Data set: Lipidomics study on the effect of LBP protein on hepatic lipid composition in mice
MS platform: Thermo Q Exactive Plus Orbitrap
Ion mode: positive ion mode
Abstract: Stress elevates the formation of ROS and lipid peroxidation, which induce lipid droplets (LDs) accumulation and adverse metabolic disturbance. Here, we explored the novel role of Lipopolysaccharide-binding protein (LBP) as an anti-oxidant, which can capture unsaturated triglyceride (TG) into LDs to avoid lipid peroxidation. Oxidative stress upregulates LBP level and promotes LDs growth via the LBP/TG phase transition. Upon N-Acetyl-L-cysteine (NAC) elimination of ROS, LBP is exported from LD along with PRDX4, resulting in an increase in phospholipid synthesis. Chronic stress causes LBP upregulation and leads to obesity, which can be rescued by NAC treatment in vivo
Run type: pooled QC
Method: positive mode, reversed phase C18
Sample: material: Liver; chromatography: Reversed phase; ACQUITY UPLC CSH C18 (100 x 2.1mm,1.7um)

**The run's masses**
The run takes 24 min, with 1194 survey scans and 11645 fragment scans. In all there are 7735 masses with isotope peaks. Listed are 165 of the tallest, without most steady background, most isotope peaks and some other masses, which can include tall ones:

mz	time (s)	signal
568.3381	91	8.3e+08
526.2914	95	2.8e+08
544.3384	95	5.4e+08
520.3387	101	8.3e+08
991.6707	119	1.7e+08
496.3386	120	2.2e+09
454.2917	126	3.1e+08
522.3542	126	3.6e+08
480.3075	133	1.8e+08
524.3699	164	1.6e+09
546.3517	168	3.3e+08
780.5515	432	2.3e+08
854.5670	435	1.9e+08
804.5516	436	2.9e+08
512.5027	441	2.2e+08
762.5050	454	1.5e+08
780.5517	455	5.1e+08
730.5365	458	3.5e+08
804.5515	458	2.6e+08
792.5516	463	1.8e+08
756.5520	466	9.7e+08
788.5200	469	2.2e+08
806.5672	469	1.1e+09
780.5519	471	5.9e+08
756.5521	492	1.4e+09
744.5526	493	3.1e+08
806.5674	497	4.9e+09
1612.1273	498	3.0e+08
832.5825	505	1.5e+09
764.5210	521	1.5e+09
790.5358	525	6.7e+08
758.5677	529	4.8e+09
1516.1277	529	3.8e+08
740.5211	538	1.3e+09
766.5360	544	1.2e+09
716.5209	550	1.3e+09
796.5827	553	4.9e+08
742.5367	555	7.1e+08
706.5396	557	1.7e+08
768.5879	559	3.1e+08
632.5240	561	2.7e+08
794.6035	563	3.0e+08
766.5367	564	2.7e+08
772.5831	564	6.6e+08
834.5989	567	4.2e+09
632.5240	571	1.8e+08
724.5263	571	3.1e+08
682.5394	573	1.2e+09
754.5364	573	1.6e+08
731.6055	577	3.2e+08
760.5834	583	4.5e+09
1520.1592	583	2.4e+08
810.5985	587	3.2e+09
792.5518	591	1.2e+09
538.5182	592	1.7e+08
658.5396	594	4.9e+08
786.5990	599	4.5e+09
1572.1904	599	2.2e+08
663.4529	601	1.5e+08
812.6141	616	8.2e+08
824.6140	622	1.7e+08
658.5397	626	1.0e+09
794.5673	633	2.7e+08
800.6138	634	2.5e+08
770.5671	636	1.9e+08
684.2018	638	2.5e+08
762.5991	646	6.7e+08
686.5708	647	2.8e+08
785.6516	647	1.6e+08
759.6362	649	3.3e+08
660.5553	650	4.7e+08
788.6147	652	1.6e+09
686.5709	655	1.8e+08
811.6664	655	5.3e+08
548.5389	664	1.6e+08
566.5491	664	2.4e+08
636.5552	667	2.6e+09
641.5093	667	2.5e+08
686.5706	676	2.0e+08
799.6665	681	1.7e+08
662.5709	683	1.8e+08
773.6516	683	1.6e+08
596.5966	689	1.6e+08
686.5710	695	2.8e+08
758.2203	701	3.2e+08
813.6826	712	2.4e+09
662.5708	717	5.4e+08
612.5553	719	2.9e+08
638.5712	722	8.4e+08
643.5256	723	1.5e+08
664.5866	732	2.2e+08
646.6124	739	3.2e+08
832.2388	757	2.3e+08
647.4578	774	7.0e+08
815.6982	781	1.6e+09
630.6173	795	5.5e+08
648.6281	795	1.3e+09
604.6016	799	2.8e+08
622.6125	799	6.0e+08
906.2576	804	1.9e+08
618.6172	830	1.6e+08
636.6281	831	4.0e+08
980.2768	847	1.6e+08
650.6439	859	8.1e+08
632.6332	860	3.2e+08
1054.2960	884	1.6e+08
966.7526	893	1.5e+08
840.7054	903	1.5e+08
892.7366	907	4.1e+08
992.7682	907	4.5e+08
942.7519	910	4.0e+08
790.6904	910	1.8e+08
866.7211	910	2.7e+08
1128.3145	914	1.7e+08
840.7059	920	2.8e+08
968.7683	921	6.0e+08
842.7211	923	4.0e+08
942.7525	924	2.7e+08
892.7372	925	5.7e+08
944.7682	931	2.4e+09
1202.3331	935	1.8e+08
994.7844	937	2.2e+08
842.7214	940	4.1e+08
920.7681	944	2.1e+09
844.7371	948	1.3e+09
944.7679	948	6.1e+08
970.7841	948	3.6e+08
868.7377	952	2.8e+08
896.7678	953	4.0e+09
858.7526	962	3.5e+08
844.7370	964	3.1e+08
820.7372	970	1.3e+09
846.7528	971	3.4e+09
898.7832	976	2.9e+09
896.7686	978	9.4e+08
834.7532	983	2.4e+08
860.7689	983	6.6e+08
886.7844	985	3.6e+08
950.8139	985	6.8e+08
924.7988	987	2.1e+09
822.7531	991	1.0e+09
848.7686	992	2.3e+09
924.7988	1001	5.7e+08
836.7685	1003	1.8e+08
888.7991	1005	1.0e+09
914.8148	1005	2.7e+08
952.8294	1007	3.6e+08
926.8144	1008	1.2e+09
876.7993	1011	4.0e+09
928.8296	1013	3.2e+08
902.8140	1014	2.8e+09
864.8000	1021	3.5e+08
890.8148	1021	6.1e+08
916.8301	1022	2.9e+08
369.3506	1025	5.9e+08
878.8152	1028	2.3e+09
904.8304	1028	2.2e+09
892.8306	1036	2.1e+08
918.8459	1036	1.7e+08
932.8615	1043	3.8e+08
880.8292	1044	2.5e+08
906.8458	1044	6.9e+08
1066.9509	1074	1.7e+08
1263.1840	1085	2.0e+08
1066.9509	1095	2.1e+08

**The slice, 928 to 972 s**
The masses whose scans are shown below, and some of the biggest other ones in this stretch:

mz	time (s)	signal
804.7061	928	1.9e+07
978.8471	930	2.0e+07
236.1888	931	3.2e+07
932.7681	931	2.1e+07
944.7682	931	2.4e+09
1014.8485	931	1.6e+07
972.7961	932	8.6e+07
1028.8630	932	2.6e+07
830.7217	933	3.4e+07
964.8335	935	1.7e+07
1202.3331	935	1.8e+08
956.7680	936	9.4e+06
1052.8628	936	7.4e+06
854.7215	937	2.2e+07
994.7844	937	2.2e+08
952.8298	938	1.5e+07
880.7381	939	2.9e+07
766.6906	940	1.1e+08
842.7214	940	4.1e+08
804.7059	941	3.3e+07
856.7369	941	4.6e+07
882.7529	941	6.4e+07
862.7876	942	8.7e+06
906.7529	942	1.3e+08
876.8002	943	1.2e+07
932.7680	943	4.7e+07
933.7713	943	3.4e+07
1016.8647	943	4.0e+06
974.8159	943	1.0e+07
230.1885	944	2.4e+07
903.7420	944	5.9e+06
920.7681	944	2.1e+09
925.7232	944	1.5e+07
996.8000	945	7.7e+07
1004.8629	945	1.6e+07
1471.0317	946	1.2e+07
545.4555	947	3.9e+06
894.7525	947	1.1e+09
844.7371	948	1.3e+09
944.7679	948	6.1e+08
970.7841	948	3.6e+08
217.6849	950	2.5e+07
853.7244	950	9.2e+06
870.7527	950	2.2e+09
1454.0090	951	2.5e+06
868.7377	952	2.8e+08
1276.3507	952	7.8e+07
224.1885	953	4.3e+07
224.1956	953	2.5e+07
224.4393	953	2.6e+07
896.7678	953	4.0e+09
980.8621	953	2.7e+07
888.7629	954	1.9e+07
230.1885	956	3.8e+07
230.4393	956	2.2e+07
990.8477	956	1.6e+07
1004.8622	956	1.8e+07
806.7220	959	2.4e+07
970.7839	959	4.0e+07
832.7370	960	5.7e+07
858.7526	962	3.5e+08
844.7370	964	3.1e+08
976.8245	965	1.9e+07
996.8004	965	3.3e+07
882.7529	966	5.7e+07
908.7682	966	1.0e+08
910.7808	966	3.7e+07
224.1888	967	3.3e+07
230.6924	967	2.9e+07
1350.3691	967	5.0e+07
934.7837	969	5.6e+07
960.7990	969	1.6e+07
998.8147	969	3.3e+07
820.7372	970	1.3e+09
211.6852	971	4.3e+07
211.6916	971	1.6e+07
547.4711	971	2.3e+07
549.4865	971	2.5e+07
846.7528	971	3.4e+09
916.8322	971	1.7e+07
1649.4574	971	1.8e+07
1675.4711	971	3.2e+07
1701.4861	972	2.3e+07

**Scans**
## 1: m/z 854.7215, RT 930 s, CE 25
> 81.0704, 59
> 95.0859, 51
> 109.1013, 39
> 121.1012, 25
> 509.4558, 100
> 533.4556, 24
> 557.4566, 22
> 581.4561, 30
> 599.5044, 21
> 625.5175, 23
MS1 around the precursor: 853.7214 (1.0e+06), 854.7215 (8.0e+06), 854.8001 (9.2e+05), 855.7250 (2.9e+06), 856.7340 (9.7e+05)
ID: triacylglycerol; TG 51:6; C54H92O6; [M+NH4]+. Sum composition; the individual chains are not resolved.
Annotated peaks: 625.5175 C41H69O4+ | 599.5044 C39H67O4+ | 581.4561 C38H61O4+ | 557.4566 C36H61O4+ | 533.4556 C34H61O4+ | 509.4558 C32H61O4+ | 121.1012 C9H13+ | 109.1013 C8H13+ | 95.0859 C7H11+ | 81.0704 C6H9+

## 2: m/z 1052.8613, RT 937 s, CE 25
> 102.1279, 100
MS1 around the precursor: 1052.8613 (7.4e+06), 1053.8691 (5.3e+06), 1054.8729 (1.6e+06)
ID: Ion formula probably C69H114NO6+. A better scan would help confirm this. (p = 0.73)

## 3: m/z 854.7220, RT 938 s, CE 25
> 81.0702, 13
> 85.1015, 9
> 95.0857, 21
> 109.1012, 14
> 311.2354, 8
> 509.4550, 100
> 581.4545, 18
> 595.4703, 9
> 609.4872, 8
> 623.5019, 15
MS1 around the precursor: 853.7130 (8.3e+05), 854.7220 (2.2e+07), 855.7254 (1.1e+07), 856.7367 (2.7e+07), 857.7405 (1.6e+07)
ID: Lipid: TG 51:6 (C54H92O6, [M+NH4]+).
Annotated peaks: 623.5019 C41H67O4+ | 609.4872 C40H65O4+ | 109.1012 C8H13+ | 95.0857 C7H11+ | 85.1015 C6H13+ | 81.0702 C6H9+

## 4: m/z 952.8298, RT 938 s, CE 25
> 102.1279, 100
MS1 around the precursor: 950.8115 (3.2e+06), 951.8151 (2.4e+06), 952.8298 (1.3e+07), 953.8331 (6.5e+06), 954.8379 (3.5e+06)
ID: Ion formula probably C61H110NO6+. (p = 0.69)

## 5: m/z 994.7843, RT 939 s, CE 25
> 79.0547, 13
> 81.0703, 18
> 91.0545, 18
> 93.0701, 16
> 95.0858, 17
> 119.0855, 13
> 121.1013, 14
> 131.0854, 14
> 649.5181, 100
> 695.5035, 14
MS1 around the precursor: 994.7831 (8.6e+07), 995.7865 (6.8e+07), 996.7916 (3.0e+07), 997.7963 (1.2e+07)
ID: [M+NH4]+ of TG 62:13, C65H100O6 (rule-based lipid annotation).
Annotated peaks: 695.5035 C47H67O4+ | 649.5181 C43H69O4+ | 131.0854 C10H11+ | 121.1013 C9H13+ | 119.0855 C9H11+ | 95.0858 C7H11+ | 93.0701 C7H9+ | 91.0545 C7H7+ | 81.0703 C6H9+ | 79.0547 C6H7+

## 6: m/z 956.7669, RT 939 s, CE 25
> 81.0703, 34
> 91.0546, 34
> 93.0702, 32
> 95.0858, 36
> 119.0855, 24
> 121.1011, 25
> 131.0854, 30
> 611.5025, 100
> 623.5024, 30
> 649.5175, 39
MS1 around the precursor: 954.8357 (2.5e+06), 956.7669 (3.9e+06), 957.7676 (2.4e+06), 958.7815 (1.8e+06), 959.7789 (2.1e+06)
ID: Ion formula C62H102NO6+; adduct and structure open. (p = 0.98). Likely class: Glycerolipids.
Annotated peaks: 649.5175 C43H69O4+ | 623.5024 C41H67O4+ | 611.5025 C40H67O4+ | 131.0854 C10H11+ | 121.1011 C9H13+ | 119.0855 C9H11+ | 95.0858 C7H11+ | 93.0702 C7H9+ | 91.0546 C7H7+ | 81.0703 C6H9+

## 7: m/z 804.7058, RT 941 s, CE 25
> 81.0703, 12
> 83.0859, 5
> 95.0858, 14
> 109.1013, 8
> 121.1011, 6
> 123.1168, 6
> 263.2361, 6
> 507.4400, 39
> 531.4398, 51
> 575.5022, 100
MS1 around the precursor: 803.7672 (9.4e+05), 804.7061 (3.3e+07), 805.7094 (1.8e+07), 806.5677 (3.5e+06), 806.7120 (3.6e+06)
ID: triacylglycerol; TG 47:3; C50H90O6; [M+NH4]+.
Annotated peaks: 575.5022 C37H67O4+ | 531.4398 C34H59O4+ | 507.4400 C32H59O4+ | 123.1168 C9H15+ | 121.1011 C9H13+ | 109.1013 C8H13+ | 95.0858 C7H11+ | 83.0859 C6H11+ | 81.0703 C6H9+

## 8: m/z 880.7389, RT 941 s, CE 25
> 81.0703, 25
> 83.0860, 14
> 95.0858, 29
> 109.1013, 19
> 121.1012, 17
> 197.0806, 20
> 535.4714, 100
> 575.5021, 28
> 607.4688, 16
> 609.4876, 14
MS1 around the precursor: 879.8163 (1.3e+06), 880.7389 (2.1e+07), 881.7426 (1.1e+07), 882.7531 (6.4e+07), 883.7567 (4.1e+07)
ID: [M+NH4]+ of TG 53:7, C56H94O6 (rule-based lipid annotation).
Annotated peaks: 609.4876 C40H65O4+ | 575.5021 C37H67O4+ | 535.4714 C34H63O4+ | 197.0806 C10H13O4+ | 121.1012 C9H13+ | 109.1013 C8H13+ | 95.0858 C7H11+ | 83.0860 C6H11+ | 81.0703 C6H9+

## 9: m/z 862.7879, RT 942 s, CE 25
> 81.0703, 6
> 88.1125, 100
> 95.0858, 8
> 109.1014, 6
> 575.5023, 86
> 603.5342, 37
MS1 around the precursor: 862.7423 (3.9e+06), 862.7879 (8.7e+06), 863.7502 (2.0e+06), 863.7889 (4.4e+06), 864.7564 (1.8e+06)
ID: Ion formula C54H104NO6+; adduct and structure open. (p = 0.98). Likely class: Glycerolipids.
Annotated peaks: 603.5342 C39H71O4+ | 575.5023 C37H67O4+ | 109.1014 C8H13+ | 95.0858 C7H11+ | 81.0703 C6H9+

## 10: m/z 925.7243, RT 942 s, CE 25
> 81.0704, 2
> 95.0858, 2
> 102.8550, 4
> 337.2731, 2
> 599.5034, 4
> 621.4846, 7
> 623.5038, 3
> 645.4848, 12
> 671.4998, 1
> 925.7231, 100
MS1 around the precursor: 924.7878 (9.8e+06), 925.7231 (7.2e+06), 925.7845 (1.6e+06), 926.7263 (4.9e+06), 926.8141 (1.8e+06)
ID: Ion formula probably C59H98NaO6+.
Annotated peaks: 925.7231 precursor | 671.4998 C43H68NaO4+ | 645.4848 C41H66NaO4+ | 621.4846 C39H66NaO4+ | 95.0858 C7H11+ | 81.0704 C6H9+

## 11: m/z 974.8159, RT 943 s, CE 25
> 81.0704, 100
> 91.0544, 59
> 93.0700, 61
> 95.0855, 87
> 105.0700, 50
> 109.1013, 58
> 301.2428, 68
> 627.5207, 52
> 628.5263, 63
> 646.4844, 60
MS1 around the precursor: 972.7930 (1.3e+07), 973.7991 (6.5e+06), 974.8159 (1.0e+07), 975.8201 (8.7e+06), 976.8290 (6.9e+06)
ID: Ion formula C63H108NO6+; adduct and structure open. (p = 0.90). Likely class: Glycerolipids.
Annotated peaks: 646.4844 C42H64NO4+ | 627.5207 C40H69NO4+• | 109.1013 C8H13+ | 105.0700 C8H9+ | 95.0855 C7H11+ | 93.0700 C7H9+ | 91.0544 C7H7+ | 81.0704 C6H9+

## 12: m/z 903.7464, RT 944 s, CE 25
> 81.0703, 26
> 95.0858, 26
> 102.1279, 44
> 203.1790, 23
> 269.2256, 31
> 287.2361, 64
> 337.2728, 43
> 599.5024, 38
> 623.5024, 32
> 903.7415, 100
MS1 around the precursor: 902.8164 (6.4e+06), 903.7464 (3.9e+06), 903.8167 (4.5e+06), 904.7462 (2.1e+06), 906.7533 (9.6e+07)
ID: Appears at about the same time as scan 10, and together they fit one molecule, C59H98O6, as [M+Na]+ there and [M+H]+ here. That would make the ion C59H99O6+.
Annotated peaks: 903.7415 precursor | 623.5024 C41H67O4+ | 599.5024 C39H67O4+ | 337.2728 C21H37O3+ | 269.2256 C20H29+ | 203.1790 C15H23+ | 95.0858 C7H11+ | 81.0703 C6H9+

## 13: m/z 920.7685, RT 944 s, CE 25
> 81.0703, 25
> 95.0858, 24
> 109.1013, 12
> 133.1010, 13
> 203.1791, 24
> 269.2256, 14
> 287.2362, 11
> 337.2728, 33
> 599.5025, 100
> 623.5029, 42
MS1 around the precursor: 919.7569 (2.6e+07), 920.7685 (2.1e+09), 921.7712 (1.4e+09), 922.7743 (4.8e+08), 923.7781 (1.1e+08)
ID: Appears at about the same time as scan 10, and the two masses fit one molecule, C59H98O6, as [M+Na]+ there and [M+NH4]+ here. triacylglycerol; TG 56:8; C59H98O6; [M+NH4]+.
Annotated peaks: 623.5029 C41H67O4+ | 599.5025 C39H67O4+ | 337.2728 C21H37O3+ | 287.2362 C20H31O+ | 203.1791 C15H23+ | 133.1010 C10H13+ | 109.1013 C8H13+ | 95.0858 C7H11+ | 81.0703 C6H9+

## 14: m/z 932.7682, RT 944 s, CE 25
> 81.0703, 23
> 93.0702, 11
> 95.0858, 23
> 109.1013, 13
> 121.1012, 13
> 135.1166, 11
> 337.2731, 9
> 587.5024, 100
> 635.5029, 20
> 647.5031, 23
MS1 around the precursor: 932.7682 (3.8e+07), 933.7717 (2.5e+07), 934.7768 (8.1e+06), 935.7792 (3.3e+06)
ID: triacylglycerol; TG 57:9; C60H98O6; [M+NH4]+.
Annotated peaks: 647.5031 C43H67O4+ | 635.5029 C42H67O4+ | 587.5024 C38H67O4+ | 337.2731 C21H37O3+ | 135.1166 C10H15+ | 121.1012 C9H13+ | 109.1013 C8H13+ | 95.0858 C7H11+ | 93.0702 C7H9+ | 81.0703 C6H9+

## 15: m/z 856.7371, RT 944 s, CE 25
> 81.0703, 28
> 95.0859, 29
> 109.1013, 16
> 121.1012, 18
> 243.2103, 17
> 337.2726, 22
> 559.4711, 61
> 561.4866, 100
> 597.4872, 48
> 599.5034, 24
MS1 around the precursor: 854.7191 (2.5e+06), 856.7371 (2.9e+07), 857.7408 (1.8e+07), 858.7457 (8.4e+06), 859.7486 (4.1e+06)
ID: Level 3: TG 51:5 | C54H94O6 | [M+NH4]+.
Annotated peaks: 599.5034 C39H67O4+ | 597.4872 C39H65O4+ | 561.4866 C36H65O4+ | 559.4711 C36H63O4+ | 243.2103 C18H27+ | 121.1012 C9H13+ | 109.1013 C8H13+ | 95.0859 C7H11+ | 81.0703 C6H9+

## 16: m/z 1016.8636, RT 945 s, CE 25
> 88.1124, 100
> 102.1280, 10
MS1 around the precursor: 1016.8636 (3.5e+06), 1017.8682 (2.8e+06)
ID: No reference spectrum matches. Formula: undetermined. By mass alone: 102.1280 C6H16N+, 88.1124 C5H14N+.

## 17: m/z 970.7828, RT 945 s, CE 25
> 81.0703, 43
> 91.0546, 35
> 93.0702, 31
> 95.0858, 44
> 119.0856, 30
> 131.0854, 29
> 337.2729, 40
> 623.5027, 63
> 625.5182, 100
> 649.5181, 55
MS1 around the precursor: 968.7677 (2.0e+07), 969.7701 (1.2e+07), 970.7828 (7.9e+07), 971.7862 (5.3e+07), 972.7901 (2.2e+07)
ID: Likely formula C63H100O6 ([M+NH4]+, ion C63H104NO6+). (p = 0.99). Likely class: Glycerolipids.
Annotated peaks: 649.5181 C43H69O4+ | 625.5182 C41H69O4+ | 623.5027 C41H67O4+ | 337.2729 C21H37O3+ | 131.0854 C10H11+ | 119.0856 C9H11+ | 95.0858 C7H11+ | 93.0702 C7H9+ | 91.0546 C7H7+ | 81.0703 C6H9+

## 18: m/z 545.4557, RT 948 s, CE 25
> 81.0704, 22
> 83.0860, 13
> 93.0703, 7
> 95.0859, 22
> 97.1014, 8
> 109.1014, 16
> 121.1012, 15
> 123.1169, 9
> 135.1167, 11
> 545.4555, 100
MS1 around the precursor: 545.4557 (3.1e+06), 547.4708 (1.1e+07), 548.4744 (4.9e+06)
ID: Ion formula probably C35H61O4+. (p = 0.70).
Annotated peaks: 545.4555 precursor | 135.1167 C10H15+ | 123.1169 C9H15+ | 121.1012 C9H13+ | 109.1014 C8H13+ | 97.1014 C7H13+ | 95.0859 C7H11+ | 93.0703 C7H9+ | 83.0860 C6H11+ | 81.0704 C6H9+

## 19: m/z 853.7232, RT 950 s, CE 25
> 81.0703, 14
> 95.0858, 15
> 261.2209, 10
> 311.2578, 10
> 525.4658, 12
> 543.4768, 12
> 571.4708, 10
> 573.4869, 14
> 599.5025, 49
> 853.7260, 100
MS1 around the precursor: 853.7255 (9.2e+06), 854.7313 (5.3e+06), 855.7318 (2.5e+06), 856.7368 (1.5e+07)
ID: Likely formula C55H96O6 ([M+H]+, ion C55H97O6+). (p = 0.85).
Annotated peaks: 853.7260 precursor | 599.5025 C39H67O4+ | 573.4869 C37H65O4+ | 571.4708 C37H63O4+ | 543.4768 C36H63O3+ | 525.4658 C36H61O2+ | 311.2578 C19H35O3+ | 261.2209 C18H29O+ | 95.0858 C7H11+ | 81.0703 C6H9+

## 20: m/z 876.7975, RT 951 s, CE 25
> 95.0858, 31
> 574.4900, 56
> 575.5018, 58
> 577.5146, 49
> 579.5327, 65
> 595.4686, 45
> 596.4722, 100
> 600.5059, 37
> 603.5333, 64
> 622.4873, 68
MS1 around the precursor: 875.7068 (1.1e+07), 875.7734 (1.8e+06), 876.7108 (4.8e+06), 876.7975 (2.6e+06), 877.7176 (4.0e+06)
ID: Ion formula C55H106NO6+; adduct and structure open. The spectrum may be mixed.

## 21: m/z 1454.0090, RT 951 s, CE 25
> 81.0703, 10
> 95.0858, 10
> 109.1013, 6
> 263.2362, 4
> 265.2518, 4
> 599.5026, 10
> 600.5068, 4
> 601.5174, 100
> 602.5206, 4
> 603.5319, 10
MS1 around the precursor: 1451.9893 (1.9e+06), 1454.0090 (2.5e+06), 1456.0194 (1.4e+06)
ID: Ion formula C81H147O17P2+; adduct and structure open. Much of the strong signal is not assigned to this ion.

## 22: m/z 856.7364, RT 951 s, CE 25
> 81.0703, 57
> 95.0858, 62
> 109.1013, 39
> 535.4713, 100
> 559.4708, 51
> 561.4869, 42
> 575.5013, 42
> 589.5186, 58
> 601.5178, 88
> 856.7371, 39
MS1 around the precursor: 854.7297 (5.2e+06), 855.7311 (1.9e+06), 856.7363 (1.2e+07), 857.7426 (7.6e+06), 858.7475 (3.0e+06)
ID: Lipid: TG 51:5 (C54H94O6, [M+NH4]+).
Annotated peaks: 856.7371 precursor | 601.5178 C39H69O4+ | 589.5186 C38H69O4+ | 561.4869 C36H65O4+ | 559.4708 C36H63O4+ | 535.4713 C34H63O4+ | 109.1013 C8H13+ | 95.0858 C7H11+ | 81.0703 C6H9+

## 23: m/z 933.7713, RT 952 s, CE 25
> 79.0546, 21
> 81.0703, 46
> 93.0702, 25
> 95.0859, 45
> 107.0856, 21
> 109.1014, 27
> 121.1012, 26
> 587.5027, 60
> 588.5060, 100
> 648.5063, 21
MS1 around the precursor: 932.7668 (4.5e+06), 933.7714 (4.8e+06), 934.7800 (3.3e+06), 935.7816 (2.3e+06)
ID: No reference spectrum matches. Formula: undetermined. By mass alone: 121.1012 C9H13+, 109.1014 C8H13+, 107.0856 C8H11+, 95.0859 C7H11+, 93.0702 C7H9+, 81.0703 C6H9+, 79.0546 C6H7+.

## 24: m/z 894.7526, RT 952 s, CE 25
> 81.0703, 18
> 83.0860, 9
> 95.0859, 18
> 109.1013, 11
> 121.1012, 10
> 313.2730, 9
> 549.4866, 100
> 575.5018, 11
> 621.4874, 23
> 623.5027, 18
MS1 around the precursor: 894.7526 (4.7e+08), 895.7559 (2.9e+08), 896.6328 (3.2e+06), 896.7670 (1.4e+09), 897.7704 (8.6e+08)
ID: Level 3: TG 54:7 | C57H96O6 | [M+NH4]+.
Annotated peaks: 623.5027 C41H67O4+ | 621.4874 C41H65O4+ | 575.5018 C37H67O4+ | 549.4866 C35H65O4+ | 313.2730 C19H37O3+ | 121.1012 C9H13+ | 109.1013 C8H13+ | 95.0859 C7H11+ | 83.0860 C6H11+ | 81.0703 C6H9+

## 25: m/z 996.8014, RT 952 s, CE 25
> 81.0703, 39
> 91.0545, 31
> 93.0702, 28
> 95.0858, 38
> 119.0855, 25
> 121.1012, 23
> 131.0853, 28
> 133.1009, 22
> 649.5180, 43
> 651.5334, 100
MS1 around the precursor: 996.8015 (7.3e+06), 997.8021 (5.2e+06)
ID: Level 3: TG 62:12 | C65H102O6 | [M+NH4]+.
Annotated peaks: 651.5334 C43H71O4+ | 649.5180 C43H69O4+ | 133.1009 C10H13+ | 131.0853 C10H11+ | 121.1012 C9H13+ | 119.0855 C9H11+ | 95.0858 C7H11+ | 93.0702 C7H9+ | 91.0545 C7H7+ | 81.0703 C6H9+

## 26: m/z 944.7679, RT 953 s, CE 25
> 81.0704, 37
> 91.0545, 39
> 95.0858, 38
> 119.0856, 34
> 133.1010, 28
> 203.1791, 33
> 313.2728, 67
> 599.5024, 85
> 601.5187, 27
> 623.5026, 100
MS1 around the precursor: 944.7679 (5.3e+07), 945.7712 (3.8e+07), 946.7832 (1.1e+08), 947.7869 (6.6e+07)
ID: Lipid: TG 58:10 (C61H98O6, [M+NH4]+).
Annotated peaks: 623.5026 C41H67O4+ | 601.5187 C39H69O4+ | 599.5024 C39H67O4+ | 313.2728 C19H37O3+ | 203.1791 C15H23+ | 133.1010 C10H13+ | 119.0856 C9H11+ | 95.0858 C7H11+ | 91.0545 C7H7+ | 81.0704 C6H9+

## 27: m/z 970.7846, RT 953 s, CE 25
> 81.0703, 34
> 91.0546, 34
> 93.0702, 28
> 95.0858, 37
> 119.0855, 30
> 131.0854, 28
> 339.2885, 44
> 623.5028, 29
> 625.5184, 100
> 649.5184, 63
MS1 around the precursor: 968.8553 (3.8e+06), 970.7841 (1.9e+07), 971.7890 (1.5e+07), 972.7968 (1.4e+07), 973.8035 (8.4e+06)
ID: Level 3: TG 60:11 | C63H100O6 | [M+NH4]+. Sum composition; the individual chains are not resolved.
Annotated peaks: 649.5184 C43H69O4+ | 625.5184 C41H69O4+ | 623.5028 C41H67O4+ | 339.2885 C21H39O3+ | 131.0854 C10H11+ | 119.0855 C9H11+ | 95.0858 C7H11+ | 93.0702 C7H9+ | 91.0546 C7H7+ | 81.0703 C6H9+

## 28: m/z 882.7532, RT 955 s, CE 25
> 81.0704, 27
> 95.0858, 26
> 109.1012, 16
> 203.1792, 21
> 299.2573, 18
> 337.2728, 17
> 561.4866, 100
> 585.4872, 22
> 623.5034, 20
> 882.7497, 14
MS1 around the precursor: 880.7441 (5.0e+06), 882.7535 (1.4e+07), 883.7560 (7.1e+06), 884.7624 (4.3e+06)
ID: triacylglycerol; TG 53:6; C56H96O6; [M+NH4]+.
Annotated peaks: 882.7497 precursor | 623.5034 C41H67O4+ | 585.4872 C38H65O4+ | 561.4866 C36H65O4+ | 337.2728 C21H37O3+ | 299.2573 C18H35O3+ | 203.1792 C15H23+ | 109.1012 C8H13+ | 95.0858 C7H11+ | 81.0704 C6H9+

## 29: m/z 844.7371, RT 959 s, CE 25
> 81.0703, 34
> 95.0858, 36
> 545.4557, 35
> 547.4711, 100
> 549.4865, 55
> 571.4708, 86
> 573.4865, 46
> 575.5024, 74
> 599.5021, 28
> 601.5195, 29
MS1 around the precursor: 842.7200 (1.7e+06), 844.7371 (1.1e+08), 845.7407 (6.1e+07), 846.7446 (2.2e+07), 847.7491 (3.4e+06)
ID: Lipid: TG 50:4 (C53H94O6, [M+NH4]+).
Annotated peaks: 601.5195 C39H69O4+ | 599.5021 C39H67O4+ | 575.5024 C37H67O4+ | 573.4865 C37H65O4+ | 571.4708 C37H63O4+ | 549.4865 C35H65O4+ | 547.4711 C35H63O4+ | 545.4557 C35H61O4+ | 95.0858 C7H11+ | 81.0703 C6H9+

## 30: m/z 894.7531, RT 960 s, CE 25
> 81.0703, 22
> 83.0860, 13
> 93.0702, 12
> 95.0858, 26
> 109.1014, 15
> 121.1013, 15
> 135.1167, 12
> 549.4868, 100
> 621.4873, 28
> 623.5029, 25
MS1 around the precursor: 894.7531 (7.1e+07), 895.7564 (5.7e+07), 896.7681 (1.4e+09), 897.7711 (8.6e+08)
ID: Level 3: TG 54:7 | C57H96O6 | [M+NH4]+.
Annotated peaks: 623.5029 C41H67O4+ | 621.4873 C41H65O4+ | 549.4868 C35H65O4+ | 135.1167 C10H15+ | 121.1013 C9H13+ | 109.1014 C8H13+ | 95.0858 C7H11+ | 93.0702 C7H9+ | 83.0860 C6H11+ | 81.0703 C6H9+

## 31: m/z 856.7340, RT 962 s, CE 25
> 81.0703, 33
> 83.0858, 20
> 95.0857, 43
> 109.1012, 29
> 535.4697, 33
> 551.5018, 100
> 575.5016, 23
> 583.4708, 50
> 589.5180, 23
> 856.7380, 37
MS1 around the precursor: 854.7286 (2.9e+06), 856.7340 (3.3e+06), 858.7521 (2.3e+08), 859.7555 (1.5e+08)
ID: Level 3: TG 51:5 | C54H94O6 | [M+NH4]+.
Annotated peaks: 856.7380 precursor | 589.5180 C38H69O4+ | 583.4708 C38H63O4+ | 109.1012 C8H13+ | 95.0857 C7H11+ | 83.0858 C6H11+ | 81.0703 C6H9+

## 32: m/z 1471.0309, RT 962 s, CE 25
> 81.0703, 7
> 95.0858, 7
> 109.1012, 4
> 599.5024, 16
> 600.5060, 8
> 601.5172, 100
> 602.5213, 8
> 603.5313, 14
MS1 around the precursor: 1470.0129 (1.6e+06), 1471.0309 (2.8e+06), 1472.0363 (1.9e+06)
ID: Ion formula C81H150NO17P2+; adduct and structure open. Much of the strong signal is not assigned to this ion.

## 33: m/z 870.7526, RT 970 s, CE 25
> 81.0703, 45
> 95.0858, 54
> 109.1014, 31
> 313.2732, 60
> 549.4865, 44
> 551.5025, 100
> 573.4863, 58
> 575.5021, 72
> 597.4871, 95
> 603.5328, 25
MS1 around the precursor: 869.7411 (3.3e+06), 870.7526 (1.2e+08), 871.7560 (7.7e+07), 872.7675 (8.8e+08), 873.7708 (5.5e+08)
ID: This mass peaks at the same time as that of scan 19, and together they fit one molecule, C55H96O6, as [M+H]+ there and [M+NH4]+ here. Lipid: TG 52:5 (C55H96O6, [M+NH4]+).
Annotated peaks: 597.4871 C39H65O4+ | 575.5021 C37H67O4+ | 573.4863 C37H65O4+ | 551.5025 C35H67O4+ | 549.4865 C35H65O4+ | 313.2732 C19H37O3+ | 109.1014 C8H13+ | 95.0858 C7H11+ | 81.0703 C6H9+

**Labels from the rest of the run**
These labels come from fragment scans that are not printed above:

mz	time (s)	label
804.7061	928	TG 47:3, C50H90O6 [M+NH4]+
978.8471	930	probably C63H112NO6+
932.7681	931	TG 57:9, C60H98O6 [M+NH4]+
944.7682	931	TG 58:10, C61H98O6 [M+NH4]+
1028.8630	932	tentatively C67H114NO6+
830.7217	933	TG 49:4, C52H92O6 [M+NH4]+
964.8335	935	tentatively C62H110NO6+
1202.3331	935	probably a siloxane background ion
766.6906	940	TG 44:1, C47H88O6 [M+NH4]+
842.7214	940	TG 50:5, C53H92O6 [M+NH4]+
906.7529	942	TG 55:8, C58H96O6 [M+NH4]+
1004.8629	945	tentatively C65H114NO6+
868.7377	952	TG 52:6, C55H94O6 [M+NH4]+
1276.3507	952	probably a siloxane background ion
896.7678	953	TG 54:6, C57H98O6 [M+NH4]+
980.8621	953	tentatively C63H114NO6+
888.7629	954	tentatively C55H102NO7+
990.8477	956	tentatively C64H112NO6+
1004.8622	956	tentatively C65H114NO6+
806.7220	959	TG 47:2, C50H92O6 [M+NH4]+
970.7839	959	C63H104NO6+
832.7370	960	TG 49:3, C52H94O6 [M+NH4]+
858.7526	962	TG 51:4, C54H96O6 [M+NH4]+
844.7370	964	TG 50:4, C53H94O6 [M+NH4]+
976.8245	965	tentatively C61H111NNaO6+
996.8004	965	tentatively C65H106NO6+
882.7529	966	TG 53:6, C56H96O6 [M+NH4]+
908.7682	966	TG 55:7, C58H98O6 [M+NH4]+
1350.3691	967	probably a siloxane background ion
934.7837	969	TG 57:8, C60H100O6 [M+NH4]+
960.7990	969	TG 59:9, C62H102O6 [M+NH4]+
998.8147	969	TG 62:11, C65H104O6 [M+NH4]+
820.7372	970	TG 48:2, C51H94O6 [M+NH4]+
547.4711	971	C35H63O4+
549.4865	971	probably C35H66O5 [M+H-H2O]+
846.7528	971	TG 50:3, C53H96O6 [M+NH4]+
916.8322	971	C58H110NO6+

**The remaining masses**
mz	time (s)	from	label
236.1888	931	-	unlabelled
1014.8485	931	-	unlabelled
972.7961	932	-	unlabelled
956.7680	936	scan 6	C62H102NO6+
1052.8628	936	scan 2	tentatively C69H114NO6+
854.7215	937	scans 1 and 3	TG 51:6, C54H92O6 [M+NH4]+
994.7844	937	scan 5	TG 62:13, C65H100O6 [M+NH4]+
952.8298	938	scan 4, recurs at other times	tentatively C61H110NO6+ (perhaps background, or a peak's tail)
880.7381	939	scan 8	TG 53:7, C56H94O6 [M+NH4]+
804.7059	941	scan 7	TG 47:3, C50H90O6 [M+NH4]+
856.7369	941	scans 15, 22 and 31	TG 51:5, C54H94O6 [M+NH4]+
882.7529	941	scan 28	TG 53:6, C56H96O6 [M+NH4]+
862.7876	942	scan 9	C54H104NO6+
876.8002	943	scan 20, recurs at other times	probably C55H106NO6+ (the spectrum may be mixed) (perhaps background, or a peak's tail)
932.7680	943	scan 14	TG 57:9, C60H98O6 [M+NH4]+
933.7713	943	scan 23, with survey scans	probably an isotope peak of 932.7680
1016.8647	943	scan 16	unlabelled
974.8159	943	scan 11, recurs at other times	C63H108NO6+ (perhaps background, or a peak's tail)
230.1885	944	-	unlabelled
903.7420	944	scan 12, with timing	probably [M+H]+ of the molecule that gives 920.7681 (TG 56:8)
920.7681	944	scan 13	TG 56:8, C59H98O6 [M+NH4]+
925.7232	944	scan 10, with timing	probably [M+Na]+ of the molecule that gives 920.7681 (TG 56:8)
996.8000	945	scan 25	TG 62:12, C65H102O6 [M+NH4]+
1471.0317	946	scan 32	probably C81H150NO17P2+ (the spectrum may be mixed)
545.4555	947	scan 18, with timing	C35H61O4+, probably an in-source fragment of the molecule that gives 844.7371 (TG 50:4)
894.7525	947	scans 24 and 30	TG 54:7, C57H96O6 [M+NH4]+
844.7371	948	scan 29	TG 50:4, C53H94O6 [M+NH4]+
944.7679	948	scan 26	TG 58:10, C61H98O6 [M+NH4]+
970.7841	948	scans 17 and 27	TG 60:11, C63H100O6 [M+NH4]+
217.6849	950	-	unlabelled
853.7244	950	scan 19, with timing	probably [M+H]+ of the molecule that gives 870.7527 (TG 52:5)
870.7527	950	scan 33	TG 52:5, C55H96O6 [M+NH4]+
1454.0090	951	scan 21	probably C81H147O17P2+ (the spectrum may be mixed)
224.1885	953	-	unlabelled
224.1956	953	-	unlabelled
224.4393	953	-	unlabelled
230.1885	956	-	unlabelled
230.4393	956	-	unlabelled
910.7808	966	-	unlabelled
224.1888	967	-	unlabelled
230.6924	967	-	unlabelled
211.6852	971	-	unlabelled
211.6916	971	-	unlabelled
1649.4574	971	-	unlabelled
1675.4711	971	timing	probably [2M+NH4]+ of the molecule that gives 846.7528 (TG 50:3)
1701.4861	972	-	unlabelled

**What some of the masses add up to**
- At 944 s, 3 masses probably come from one molecule, TG 56:8 (C59H98O6): 920.7681 [M+NH4]+, 903.7420 [M+H]+ and 925.7232 [M+Na]+.
- At 948 s, 2 masses probably come from one molecule, TG 50:4 (C53H94O6): 844.7371 [M+NH4]+ and 545.4555 fragment.
- At 950 s, 2 masses probably come from one molecule, TG 52:5 (C55H96O6): 870.7527 [M+NH4]+ and 853.7244 [M+H]+.
- At 971 s, 2 masses probably come from one molecule, TG 50:3 (C53H96O6): 846.7528 [M+NH4]+ and 1675.4711 [2M+NH4]+.